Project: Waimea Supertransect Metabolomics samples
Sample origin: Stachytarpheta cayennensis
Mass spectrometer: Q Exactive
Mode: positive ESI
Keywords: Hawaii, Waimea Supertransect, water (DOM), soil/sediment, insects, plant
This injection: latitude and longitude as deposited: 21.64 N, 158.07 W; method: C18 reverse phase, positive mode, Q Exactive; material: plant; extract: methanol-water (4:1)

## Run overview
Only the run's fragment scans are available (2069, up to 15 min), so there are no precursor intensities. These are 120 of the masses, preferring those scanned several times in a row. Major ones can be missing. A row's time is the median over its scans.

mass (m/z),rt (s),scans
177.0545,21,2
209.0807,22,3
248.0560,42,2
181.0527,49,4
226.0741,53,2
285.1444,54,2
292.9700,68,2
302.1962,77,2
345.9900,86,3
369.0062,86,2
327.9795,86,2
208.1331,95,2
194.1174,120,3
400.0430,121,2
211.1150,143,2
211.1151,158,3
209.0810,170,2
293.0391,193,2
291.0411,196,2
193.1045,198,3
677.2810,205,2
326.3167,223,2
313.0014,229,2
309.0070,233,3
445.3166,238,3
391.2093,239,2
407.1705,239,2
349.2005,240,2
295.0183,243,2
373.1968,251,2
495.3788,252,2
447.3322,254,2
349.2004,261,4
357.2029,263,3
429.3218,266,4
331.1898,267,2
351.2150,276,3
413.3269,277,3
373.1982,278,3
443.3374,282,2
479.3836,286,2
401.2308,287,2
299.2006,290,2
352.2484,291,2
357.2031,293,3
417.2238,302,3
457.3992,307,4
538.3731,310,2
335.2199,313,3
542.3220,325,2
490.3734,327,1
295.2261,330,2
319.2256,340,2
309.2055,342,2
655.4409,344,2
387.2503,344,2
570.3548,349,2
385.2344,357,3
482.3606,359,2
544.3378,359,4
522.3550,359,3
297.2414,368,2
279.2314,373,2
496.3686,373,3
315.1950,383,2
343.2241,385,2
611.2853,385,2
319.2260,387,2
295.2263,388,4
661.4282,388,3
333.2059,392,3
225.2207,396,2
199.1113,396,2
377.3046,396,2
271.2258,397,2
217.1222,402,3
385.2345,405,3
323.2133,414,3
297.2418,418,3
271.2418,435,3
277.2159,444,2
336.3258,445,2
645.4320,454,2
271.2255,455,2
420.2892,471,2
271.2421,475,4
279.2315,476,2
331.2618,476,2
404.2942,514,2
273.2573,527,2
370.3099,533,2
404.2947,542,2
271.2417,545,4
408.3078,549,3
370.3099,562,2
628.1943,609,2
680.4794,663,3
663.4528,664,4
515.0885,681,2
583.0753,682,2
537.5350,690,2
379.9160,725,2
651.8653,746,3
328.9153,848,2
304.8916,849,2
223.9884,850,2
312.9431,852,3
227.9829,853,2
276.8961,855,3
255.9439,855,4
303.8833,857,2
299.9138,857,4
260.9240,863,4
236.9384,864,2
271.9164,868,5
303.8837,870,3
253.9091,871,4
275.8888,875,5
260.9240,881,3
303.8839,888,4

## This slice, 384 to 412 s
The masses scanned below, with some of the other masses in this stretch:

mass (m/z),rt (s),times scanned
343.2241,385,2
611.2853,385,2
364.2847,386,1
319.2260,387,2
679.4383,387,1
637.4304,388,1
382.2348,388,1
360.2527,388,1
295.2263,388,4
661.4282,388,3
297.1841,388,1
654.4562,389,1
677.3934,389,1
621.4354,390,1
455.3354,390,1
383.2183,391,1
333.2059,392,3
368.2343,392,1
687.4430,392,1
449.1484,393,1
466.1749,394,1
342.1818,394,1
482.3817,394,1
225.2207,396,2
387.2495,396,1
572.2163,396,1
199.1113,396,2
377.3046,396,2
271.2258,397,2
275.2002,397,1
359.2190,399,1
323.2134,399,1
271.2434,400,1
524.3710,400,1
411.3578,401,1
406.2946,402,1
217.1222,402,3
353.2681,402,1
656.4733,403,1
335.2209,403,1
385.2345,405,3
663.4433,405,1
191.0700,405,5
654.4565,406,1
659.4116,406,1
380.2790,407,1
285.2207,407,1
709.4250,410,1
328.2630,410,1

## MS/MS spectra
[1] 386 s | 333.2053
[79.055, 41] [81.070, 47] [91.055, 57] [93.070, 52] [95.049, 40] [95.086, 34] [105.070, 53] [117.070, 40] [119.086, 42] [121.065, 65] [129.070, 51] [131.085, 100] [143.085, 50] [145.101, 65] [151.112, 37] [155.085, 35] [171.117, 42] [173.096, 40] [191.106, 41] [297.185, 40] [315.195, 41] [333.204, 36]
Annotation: The ion is C20H29O4+.
Annotated peaks: 333.204 C20H29O4+ (precursor) | 315.195 C20H27O3+ loss of H2O | 297.185 C20H25O2+ loss of 2 H2O | 191.106 C12H15O2+ | 173.096 C12H13O+ | 171.117 C13H15+ | 155.085 C12H11+ | 151.112 C10H15O+ | 145.101 C11H13+ | 143.085 C11H11+ | 131.085 C10H11+ | 129.070 C10H9+ | 121.065 C8H9O+ | 119.086 C9H11+ | 117.070 C9H9+ | 105.070 C8H9+ | 95.086 C7H11+ | 95.049 C6H7O+ | 93.070 C7H9+ | 91.055 C7H7+ | 81.070 C6H9+ | 79.055 C6H7+

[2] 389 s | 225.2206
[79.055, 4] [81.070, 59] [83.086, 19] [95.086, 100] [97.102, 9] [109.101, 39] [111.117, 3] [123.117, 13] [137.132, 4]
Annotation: The ion is C15H29O+.
Annotated peaks: 137.132 C10H17+ loss of C5H12O | 123.117 C9H15+ | 109.101 C8H13+ | 97.102 C7H13+ | 95.086 C7H11+ | 83.086 C6H11+ | 81.070 C6H9+

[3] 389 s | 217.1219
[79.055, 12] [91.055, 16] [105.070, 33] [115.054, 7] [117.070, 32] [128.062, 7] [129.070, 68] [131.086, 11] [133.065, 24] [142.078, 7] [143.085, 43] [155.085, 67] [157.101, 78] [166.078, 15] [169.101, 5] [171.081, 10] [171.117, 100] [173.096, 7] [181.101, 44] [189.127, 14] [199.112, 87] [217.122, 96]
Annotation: The ion is C14H17O2+.
Annotated peaks: 217.122 C14H17O2+ (precursor) | 199.112 C14H15O+ loss of H2O | 189.127 C13H17O+ loss of CO | 181.101 C14H13+ loss of 2 H2O | 173.096 C12H13O+ loss of C2H4O | 171.117 C13H15+ loss of CH2O2 | 171.081 C12H11O+ loss of C2H6O | 169.101 C13H13+ loss of CH4O2 | 166.078 C13H10+• | 157.101 C12H13+ loss of C2H4O2 | 155.085 C12H11+ loss of C2H6O2 | 143.085 C11H11+ loss of C3H6O2 | 133.065 C9H9O+ loss of C5H8O | 131.086 C10H11+ loss of C4H6O2 | 129.070 C10H9+ loss of C4H8O2 | 117.070 C9H9+ | 115.054 C9H7+ | 105.070 C8H9+ | 91.055 C7H7+ | 79.055 C6H7+

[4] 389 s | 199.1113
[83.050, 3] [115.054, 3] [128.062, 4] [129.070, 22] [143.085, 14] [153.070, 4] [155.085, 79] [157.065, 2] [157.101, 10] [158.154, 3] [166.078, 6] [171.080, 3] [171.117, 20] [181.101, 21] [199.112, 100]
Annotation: The ion is C14H15O+.
Annotated peaks: 199.112 C14H15O+ (precursor) | 181.101 C14H13+ loss of H2O | 171.117 C13H15+ loss of CO | 157.101 C12H13+ loss of C2H2O | 155.085 C12H11+ loss of C2H4O | 153.070 C12H9+ loss of C2H6O | 143.085 C11H11+ loss of C3H4O | 129.070 C10H9+ loss of C4H6O

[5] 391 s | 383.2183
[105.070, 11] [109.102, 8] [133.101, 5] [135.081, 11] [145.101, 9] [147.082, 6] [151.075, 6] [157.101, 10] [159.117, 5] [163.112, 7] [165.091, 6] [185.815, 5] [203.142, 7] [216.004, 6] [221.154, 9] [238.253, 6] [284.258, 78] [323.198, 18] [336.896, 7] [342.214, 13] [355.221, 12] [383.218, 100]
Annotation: Ion formula probably C22H32NaO4+.

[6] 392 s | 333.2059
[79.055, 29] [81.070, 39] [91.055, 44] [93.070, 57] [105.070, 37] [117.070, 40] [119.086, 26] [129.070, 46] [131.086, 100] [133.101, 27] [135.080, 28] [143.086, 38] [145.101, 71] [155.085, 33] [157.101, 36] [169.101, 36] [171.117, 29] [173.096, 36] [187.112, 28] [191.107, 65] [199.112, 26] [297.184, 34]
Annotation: The ion is C20H29O4+.
Annotated peaks: 297.184 C20H25O2+ loss of 2 H2O | 199.112 C14H15O+ | 191.107 C12H15O2+ | 187.112 C13H15O+ | 173.096 C12H13O+ | 171.117 C13H15+ | 169.101 C13H13+ | 157.101 C12H13+ | 155.085 C12H11+ | 145.101 C11H13+ | 143.086 C11H11+ | 135.080 C9H11O+ | 133.101 C10H13+ | 131.086 C10H11+ | 129.070 C10H9+ | 119.086 C9H11+ | 117.070 C9H9+ | 105.070 C8H9+ | 93.070 C7H9+ | 91.055 C7H7+ | 81.070 C6H9+ | 79.055 C6H7+

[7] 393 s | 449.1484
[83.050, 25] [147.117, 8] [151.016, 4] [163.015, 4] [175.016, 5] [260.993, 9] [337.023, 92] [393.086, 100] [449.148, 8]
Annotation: [M+H]+ of C19H30O8P2; best candidate, uncertain: CC(C)(C)c1ccc(OP2(=O)OCC3(COP(=O)(O)OC3)CO2)c(C(C)(C)C)c1.
Structure candidates for C19H30O8P2 [M+H]+, most likely first: CC(C)(C)c1ccc(OP2(=O)OCC3(COP(=O)(O)OC3)CO2)c(C(C)(C)C)c1 0.51 | not listed 0.49
Annotated peaks: 449.148 C19H31O8P2+ (precursor) | 393.086 C15H23O8P2+ loss of C4H8 | 337.023 C11H15O8P2+ | 260.993 C5H11O8P2+ | 175.016 C6H8O4P+ | 147.117 C11H15+ | 83.050 C5H7O+

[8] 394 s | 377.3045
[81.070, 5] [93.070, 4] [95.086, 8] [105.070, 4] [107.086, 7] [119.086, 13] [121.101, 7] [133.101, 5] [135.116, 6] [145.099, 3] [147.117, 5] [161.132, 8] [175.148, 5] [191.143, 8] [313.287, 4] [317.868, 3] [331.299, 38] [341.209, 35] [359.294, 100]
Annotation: The ion is C24H41O3+.
Structure candidates for C24H40O3 [M+H]+, most likely first: CCCCCc1oc(C=CCCCCCCCCCCC(=O)O)c(C)c1C (in silico) 0.12 | not listed 0.88
Annotated peaks: 359.294 C24H39O2+ loss of H2O | 331.299 C23H39O+ loss of CH2O2 | 191.143 C13H19O+ | 175.148 C13H19+ | 161.132 C12H17+ | 147.117 C11H15+ | 135.116 C10H15+ | 133.101 C10H13+ | 121.101 C9H13+ | 119.086 C9H11+ | 107.086 C8H11+ | 95.086 C7H11+ | 93.070 C7H9+ | 81.070 C6H9+

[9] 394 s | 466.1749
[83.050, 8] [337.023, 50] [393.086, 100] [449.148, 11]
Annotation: Comes out with scan 7, and the two masses fit one molecule, C19H30O8P2, as [M+H]+ there and [M+NH4]+ here. That would make the ion C19H34NO8P2+.
Annotated peaks: 449.148 C19H31O8P2+ loss of NH3 | 393.086 C15H23O8P2+ loss of C4H11N | 337.023 C11H15O8P2+ | 83.050 C5H7O+

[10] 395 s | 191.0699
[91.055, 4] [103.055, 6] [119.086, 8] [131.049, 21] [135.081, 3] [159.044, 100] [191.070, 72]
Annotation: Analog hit: Sinapyl alcohol | COc1cc(C=CCO)cc(OC)c1O | [M+H-H2O]+ | delta -2.0157 | -H2. That gives C11H11O3+. The link is tentative.
Annotated peaks: 191.070 C11H11O3+ (precursor) | 159.044 C10H7O2+ loss of CH4O | 135.081 C9H11O+ loss of C2O2 | 131.049 C9H7O+ loss of C2H4O2 | 119.086 C9H11+ loss of C2O3 | 103.055 C8H7+ loss of C3H4O3 | 91.055 C7H7+

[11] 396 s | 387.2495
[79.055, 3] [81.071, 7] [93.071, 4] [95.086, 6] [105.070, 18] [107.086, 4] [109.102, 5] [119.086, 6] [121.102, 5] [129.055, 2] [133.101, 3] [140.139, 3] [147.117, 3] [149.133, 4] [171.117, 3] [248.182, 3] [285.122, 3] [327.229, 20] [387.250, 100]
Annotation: C22H36NaO4+; most likely C22H36O4 as [M+Na]+. No structure assigned.
Annotated peaks: 387.250 C22H36NaO4+ (precursor) | 327.229 C20H32NaO2+ loss of C2H4O2 | 171.117 C13H15+ | 149.133 C11H17+ | 147.117 C11H15+ | 133.101 C10H13+ | 129.055 C6H9O3+ | 121.102 C9H13+ | 119.086 C9H11+ | 109.102 C8H13+ | 107.086 C8H11+ | 105.070 C8H9+ | 95.086 C7H11+ | 93.071 C7H9+ | 81.071 C6H9+ | 79.055 C6H7+

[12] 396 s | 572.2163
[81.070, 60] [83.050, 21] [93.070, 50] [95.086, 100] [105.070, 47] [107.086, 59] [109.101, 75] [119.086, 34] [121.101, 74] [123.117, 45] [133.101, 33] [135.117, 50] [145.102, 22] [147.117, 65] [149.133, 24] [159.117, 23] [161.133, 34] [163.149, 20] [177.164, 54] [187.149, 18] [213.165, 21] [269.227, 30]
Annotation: Ranked ion formulas (unconfirmed): C22H38NO16+, score 0.52. Assuming C22H38NO16+: fragment formulas: 187.149 C14H19+, 177.164 C13H21+, 163.149 C12H19+, 161.133 C12H17+, 159.117 C12H15+, 149.133 C11H17+, 147.117 C11H15+, 145.102 C11H13+, 135.117 C10H15+, 133.101 C10H13+, 123.117 C9H15+, 121.101 C9H13+, 119.086 C9H11+, 109.101 C8H13+, 107.086 C8H11+, 105.070 C8H9+, 95.086 C7H11+, 93.070 C7H9+, 83.050 C5H7O+, 81.070 C6H9+.

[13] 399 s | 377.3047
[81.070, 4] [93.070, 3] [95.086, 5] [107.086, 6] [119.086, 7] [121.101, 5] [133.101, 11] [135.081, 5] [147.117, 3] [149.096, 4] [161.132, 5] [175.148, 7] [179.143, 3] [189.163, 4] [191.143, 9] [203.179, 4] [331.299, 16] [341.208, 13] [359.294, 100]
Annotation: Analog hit: FA 18:2;O3 | [M+H-2H2O]+ | delta +84.0939 | +C6H12. Ion formula C24H41O3+. Treat the relationship as a lead only.
Annotated peaks: 359.294 C24H39O2+ loss of H2O | 331.299 C23H39O+ loss of CH2O2 | 203.179 C15H23+ | 191.143 C13H19O+ | 189.163 C14H21+ | 179.143 C12H19O+ | 175.148 C13H19+ | 161.132 C12H17+ | 149.096 C10H13O+ | 147.117 C11H15+ | 135.081 C9H11O+ | 133.101 C10H13+ | 121.101 C9H13+ | 119.086 C9H11+ | 107.086 C8H11+ | 95.086 C7H11+ | 93.070 C7H9+ | 81.070 C6H9+

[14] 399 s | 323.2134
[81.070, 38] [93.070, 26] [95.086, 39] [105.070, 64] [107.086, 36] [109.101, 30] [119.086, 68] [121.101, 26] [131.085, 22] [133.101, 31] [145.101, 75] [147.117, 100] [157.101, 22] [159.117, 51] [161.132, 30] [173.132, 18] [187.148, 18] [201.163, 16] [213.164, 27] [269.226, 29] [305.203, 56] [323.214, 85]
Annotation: Level 4: C20H32ClO+.
Annotated peaks: 323.214 C20H32ClO+ (precursor) | 305.203 C20H30Cl+ loss of H2O | 269.226 C20H29+ | 201.163 C15H21+ | 187.148 C14H19+ | 173.132 C13H17+ | 161.132 C12H17+ | 159.117 C12H15+ | 157.101 C12H13+ | 147.117 C11H15+ | 145.101 C11H13+ | 133.101 C10H13+ | 131.085 C10H11+ | 121.101 C9H13+ | 119.086 C9H11+ | 109.101 C8H13+ | 107.086 C8H11+ | 105.070 C8H9+ | 95.086 C7H11+ | 93.070 C7H9+ | 81.070 C6H9+

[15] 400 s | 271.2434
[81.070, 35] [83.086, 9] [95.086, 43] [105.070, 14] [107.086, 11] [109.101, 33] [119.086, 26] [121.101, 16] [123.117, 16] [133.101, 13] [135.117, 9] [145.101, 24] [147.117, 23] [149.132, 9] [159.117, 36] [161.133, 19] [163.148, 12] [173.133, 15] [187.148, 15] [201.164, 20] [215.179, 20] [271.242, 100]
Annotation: Small ions: 173.133 C13H17+, 163.148 C12H19+, 161.133 C12H17+, 159.117 C12H15+, 149.132 C11H17+, 147.117 C11H15+, 145.101 C11H13+, 135.117 C10H15+, 133.101 C10H13+, 123.117 C9H15+, 121.101 C9H13+, 119.086 C9H11+, 109.101 C8H13+, 107.086 C8H11+, 105.070 C8H9+, 95.086 C7H11+, 83.086 C6H11+, 81.070 C6H9+.

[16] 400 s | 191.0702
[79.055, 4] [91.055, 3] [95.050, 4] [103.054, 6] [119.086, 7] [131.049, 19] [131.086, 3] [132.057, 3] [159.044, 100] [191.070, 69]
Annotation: Level 3: related to the [M+H-H2O]+ ion of Sinapyl alcohol, COc1cc(C=CCO)cc(OC)c1O, with -H2 (-2.0157 Da). Ion formula C11H11O3+. The scaffold is a hypothesis.
Annotated peaks: 191.070 C11H11O3+ (precursor) | 159.044 C10H7O2+ loss of CH4O | 131.049 C9H7O+ loss of C2H4O2 | 119.086 C9H11+ loss of C2O3 | 103.054 C8H7+ loss of C3H4O3 | 95.050 C6H7O+ loss of C5H4O2 | 91.055 C7H7+ | 79.055 C6H7+

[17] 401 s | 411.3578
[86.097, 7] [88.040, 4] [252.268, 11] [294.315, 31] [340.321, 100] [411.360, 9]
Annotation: Ion formula probably C24H47N2O3+.
Annotated peaks: 411.360 C24H47N2O3+ (precursor) | 340.321 C21H42NO2+ loss of C3H5NO | 294.315 C20H40N+ | 252.268 C17H34N+ | 88.040 C3H6NO2+ | 86.097 C5H12N+

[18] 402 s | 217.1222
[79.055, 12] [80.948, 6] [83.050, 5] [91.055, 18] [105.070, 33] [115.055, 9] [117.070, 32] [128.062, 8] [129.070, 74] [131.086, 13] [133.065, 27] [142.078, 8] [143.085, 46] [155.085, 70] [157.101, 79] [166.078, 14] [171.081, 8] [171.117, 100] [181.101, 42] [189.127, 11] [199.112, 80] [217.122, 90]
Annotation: The ion is C14H17O2+.
Annotated peaks: 217.122 C14H17O2+ (precursor) | 199.112 C14H15O+ loss of H2O | 189.127 C13H17O+ loss of CO | 181.101 C14H13+ loss of 2 H2O | 171.117 C13H15+ loss of CH2O2 | 171.081 C12H11O+ loss of C2H6O | 166.078 C13H10+• | 157.101 C12H13+ loss of C2H4O2 | 155.085 C12H11+ loss of C2H6O2 | 143.085 C11H11+ loss of C3H6O2 | 133.065 C9H9O+ loss of C5H8O | 131.086 C10H11+ loss of C4H6O2 | 129.070 C10H9+ loss of C4H8O2 | 117.070 C9H9+ | 115.055 C9H7+ | 105.070 C8H9+ | 91.055 C7H7+ | 83.050 C5H7O+ | 79.055 C6H7+

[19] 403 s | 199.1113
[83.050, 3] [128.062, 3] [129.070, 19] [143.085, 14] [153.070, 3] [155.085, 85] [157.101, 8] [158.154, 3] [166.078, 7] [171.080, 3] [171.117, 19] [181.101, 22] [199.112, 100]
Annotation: The ion is C14H15O+.
Annotated peaks: 199.112 C14H15O+ (precursor) | 181.101 C14H13+ loss of H2O | 171.117 C13H15+ loss of CO | 157.101 C12H13+ loss of C2H2O | 155.085 C12H11+ loss of C2H4O | 143.085 C11H11+ loss of C3H4O | 129.070 C10H9+ loss of C4H6O

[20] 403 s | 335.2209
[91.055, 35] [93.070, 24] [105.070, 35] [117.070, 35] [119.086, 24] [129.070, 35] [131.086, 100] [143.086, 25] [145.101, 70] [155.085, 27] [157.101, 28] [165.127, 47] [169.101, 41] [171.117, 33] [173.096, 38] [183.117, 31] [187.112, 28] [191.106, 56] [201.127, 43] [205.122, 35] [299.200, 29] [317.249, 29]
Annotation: The ion is C20H31O4+.
Annotated peaks: 299.200 C20H27O2+ loss of 2 H2O | 205.122 C13H17O2+ | 201.127 C14H17O+ | 191.106 C12H15O2+ | 187.112 C13H15O+ | 183.117 C14H15+ | 173.096 C12H13O+ | 171.117 C13H15+ | 169.101 C13H13+ | 165.127 C11H17O+ | 157.101 C12H13+ | 155.085 C12H11+ | 145.101 C11H13+ | 143.086 C11H11+ | 131.086 C10H11+ | 129.070 C10H9+ | 119.086 C9H11+ | 117.070 C9H9+ | 105.070 C8H9+ | 93.070 C7H9+ | 91.055 C7H7+

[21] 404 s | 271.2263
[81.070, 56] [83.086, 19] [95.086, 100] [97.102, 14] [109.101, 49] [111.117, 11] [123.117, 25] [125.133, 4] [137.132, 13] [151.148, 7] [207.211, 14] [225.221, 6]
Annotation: C16H31O3+; most likely C16H30O3 as [M+H]+. No structure assigned.
Annotated peaks: 225.221 C15H29O+ loss of CH2O2 | 207.211 C15H27+ loss of CH2O2 + H2O | 151.148 C11H19+ | 137.132 C10H17+ | 123.117 C9H15+ | 111.117 C8H15+ | 109.101 C8H13+ | 97.102 C7H13+ | 95.086 C7H11+ | 83.086 C6H11+ | 81.070 C6H9+

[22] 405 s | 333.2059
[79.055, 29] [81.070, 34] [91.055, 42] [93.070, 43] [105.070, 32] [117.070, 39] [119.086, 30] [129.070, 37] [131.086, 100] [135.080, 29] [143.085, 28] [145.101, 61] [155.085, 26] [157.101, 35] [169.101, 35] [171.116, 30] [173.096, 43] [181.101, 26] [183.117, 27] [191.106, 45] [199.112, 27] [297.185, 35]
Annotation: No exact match. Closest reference: PGB1, CCCCCC(O)C=CC1=C(CCCCCCC(=O)O)C(=O)CC1 ([M+H-H2O]+ 319.2268), shifted by +13.9793 (+O -H2). That gives C20H29O4+. Treat the relationship as a lead only.
Annotated peaks: 297.185 C20H25O2+ loss of 2 H2O | 199.112 C14H15O+ | 183.117 C14H15+ | 181.101 C14H13+ | 173.096 C12H13O+ | 171.116 C13H15+ | 169.101 C13H13+ | 157.101 C12H13+ | 155.085 C12H11+ | 145.101 C11H13+ | 143.085 C11H11+ | 135.080 C9H11O+ | 131.086 C10H11+ | 129.070 C10H9+ | 119.086 C9H11+ | 117.070 C9H9+ | 105.070 C8H9+ | 93.070 C7H9+ | 91.055 C7H7+ | 81.070 C6H9+ | 79.055 C6H7+

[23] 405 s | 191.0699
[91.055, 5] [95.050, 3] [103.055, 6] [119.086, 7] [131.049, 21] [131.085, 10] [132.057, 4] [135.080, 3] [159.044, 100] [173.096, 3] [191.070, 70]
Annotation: The ion is C11H11O3+.
Annotated peaks: 191.070 C11H11O3+ (precursor) | 159.044 C10H7O2+ loss of CH4O | 131.049 C9H7O+ loss of C2H4O2 | 119.086 C9H11+ loss of C2O3 | 103.055 C8H7+ loss of C3H4O3 | 91.055 C7H7+

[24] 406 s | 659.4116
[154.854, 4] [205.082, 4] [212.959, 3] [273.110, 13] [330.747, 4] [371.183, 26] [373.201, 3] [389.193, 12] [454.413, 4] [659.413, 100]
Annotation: Ion formula probably C36H60NaO9+.
Annotated peaks: 659.413 C36H60NaO9+ (precursor) | 389.193 C20H30NaO6+ | 373.201 C22H29O5+ | 371.183 C20H28NaO5+ | 273.110 C14H18NaO4+

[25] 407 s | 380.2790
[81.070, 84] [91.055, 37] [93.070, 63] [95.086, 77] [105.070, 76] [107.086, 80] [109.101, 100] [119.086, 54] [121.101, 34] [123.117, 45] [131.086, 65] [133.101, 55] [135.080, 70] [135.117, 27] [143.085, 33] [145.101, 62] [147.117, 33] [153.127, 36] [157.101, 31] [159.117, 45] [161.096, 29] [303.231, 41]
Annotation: C22H38NO4+; most likely C22H34O4 as [M+NH4]+. No structure assigned.
Annotated peaks: 303.231 C20H31O2+ loss of C2H7NO2 | 161.096 C11H13O+ | 159.117 C12H15+ | 157.101 C12H13+ | 153.127 C10H17O+ | 147.117 C11H15+ | 145.101 C11H13+ | 143.085 C11H11+ | 135.117 C10H15+ | 135.080 C9H11O+ | 133.101 C10H13+ | 131.086 C10H11+ | 123.117 C9H15+ | 121.101 C9H13+ | 119.086 C9H11+ | 109.101 C8H13+ | 107.086 C8H11+ | 105.070 C8H9+ | 95.086 C7H11+ | 93.070 C7H9+ | 91.055 C7H7+ | 81.070 C6H9+

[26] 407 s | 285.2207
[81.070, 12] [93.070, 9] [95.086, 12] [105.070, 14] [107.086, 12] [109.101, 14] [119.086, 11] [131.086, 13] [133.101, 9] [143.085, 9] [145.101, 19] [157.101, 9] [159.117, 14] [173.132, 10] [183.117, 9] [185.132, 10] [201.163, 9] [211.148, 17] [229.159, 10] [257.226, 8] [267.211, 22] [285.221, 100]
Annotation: The ion is C20H29O+.
Annotated peaks: 285.221 C20H29O+ (precursor) | 267.211 C20H27+ loss of H2O | 257.226 C19H29+ loss of CO | 229.159 C16H21O+ loss of C4H8 | 211.148 C16H19+ loss of C4H10O | 201.163 C15H21+ loss of C5H8O | 185.132 C14H17+ | 183.117 C14H15+ | 173.132 C13H17+ | 159.117 C12H15+ | 157.101 C12H13+ | 145.101 C11H13+ | 143.085 C11H11+ | 133.101 C10H13+ | 131.086 C10H11+ | 119.086 C9H11+ | 109.101 C8H13+ | 107.086 C8H11+ | 105.070 C8H9+ | 95.086 C7H11+ | 93.070 C7H9+ | 81.070 C6H9+

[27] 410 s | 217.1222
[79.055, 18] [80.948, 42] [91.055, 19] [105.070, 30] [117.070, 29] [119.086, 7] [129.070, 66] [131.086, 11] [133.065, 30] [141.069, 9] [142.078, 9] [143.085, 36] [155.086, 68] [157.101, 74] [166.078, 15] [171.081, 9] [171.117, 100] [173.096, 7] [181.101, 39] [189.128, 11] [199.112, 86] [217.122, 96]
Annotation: The ion is C14H17O2+.
Annotated peaks: 217.122 C14H17O2+ (precursor) | 199.112 C14H15O+ loss of H2O | 189.128 C13H17O+ loss of CO | 181.101 C14H13+ loss of 2 H2O | 173.096 C12H13O+ loss of C2H4O | 171.117 C13H15+ loss of CH2O2 | 171.081 C12H11O+ loss of C2H6O | 166.078 C13H10+• | 157.101 C12H13+ loss of C2H4O2 | 155.086 C12H11+ loss of C2H6O2 | 143.085 C11H11+ loss of C3H6O2 | 141.069 C11H9+ loss of C3H8O2 | 133.065 C9H9O+ loss of C5H8O | 131.086 C10H11+ loss of C4H6O2 | 129.070 C10H9+ loss of C4H8O2 | 119.086 C9H11+ loss of C5H6O2 | 117.070 C9H9+ | 105.070 C8H9+ | 91.055 C7H7+ | 79.055 C6H7+

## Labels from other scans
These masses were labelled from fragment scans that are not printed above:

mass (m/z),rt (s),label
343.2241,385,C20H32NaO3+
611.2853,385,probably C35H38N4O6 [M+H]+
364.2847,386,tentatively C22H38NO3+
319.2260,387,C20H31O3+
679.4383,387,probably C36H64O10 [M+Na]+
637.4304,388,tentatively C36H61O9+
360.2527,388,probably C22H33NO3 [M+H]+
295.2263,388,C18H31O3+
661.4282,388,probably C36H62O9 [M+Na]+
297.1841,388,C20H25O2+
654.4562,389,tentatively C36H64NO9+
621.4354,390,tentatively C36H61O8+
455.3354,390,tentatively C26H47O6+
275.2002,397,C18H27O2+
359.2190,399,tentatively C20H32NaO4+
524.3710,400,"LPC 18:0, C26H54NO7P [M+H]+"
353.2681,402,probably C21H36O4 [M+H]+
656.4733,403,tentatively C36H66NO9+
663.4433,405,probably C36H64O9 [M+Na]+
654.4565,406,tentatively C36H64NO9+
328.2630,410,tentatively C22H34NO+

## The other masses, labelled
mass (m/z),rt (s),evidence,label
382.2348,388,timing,probably [M+Na]+ of the molecule that gives 360.2527 (C22H33NO3)
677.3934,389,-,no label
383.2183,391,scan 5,tentatively C22H32NaO4+
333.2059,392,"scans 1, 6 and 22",C20H29O4+
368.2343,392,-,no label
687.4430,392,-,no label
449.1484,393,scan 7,"tentatively CC(C)(C)c1ccc(OP2(=O)OCC3(COP(=O)(O)OC3)CO2)c(C(C)(C)C)c1, C19H30O8P2 [M+H]+, usually a lab contaminant"
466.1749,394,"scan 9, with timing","probably [M+NH4]+ of the molecule that gives 449.1484 (C19H30O8P2), usually a lab contaminant"
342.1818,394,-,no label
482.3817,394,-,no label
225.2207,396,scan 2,C15H29O+
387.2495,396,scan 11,probably C22H36O4 [M+Na]+
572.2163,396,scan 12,no label
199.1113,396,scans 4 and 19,C14H15O+
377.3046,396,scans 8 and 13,C24H41O3+
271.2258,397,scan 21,probably C16H30O3 [M+H]+
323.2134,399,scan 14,C20H32ClO+
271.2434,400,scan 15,no label
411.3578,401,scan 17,tentatively C24H47N2O3+
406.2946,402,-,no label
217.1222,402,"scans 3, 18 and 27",C14H17O2+
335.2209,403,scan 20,C20H31O4+
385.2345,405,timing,probably [M+Na]+ of the molecule that gives 380.2790 (C22H34O4)
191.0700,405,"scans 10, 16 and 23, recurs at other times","C11H11O3+ (perhaps background, or a peak's tail)"
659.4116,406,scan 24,tentatively C36H60NaO9+
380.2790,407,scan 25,probably C22H34O4 [M+NH4]+
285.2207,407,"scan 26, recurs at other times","C20H29O+ (perhaps background, or a peak's tail)"
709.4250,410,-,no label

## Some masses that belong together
- At 388 s, 2 masses probably come from one molecule, C22H33NO3: 360.2527 [M+H]+ and 382.2348 [M+Na]+.
- At 393 s, 2 masses probably come from one molecule, tentatively CC(C)(C)c1ccc(OP2(=O)OCC3(COP(=O)(O)OC3)CO2)c(C(C)(C)C)c1 (C19H30O8P2), usually a lab contaminant: 449.1484 [M+H]+ and 466.1749 [M+NH4]+.
- At 407 s, 2 masses probably come from one molecule, C22H34O4: 380.2790 [M+NH4]+ and 385.2345 [M+Na]+.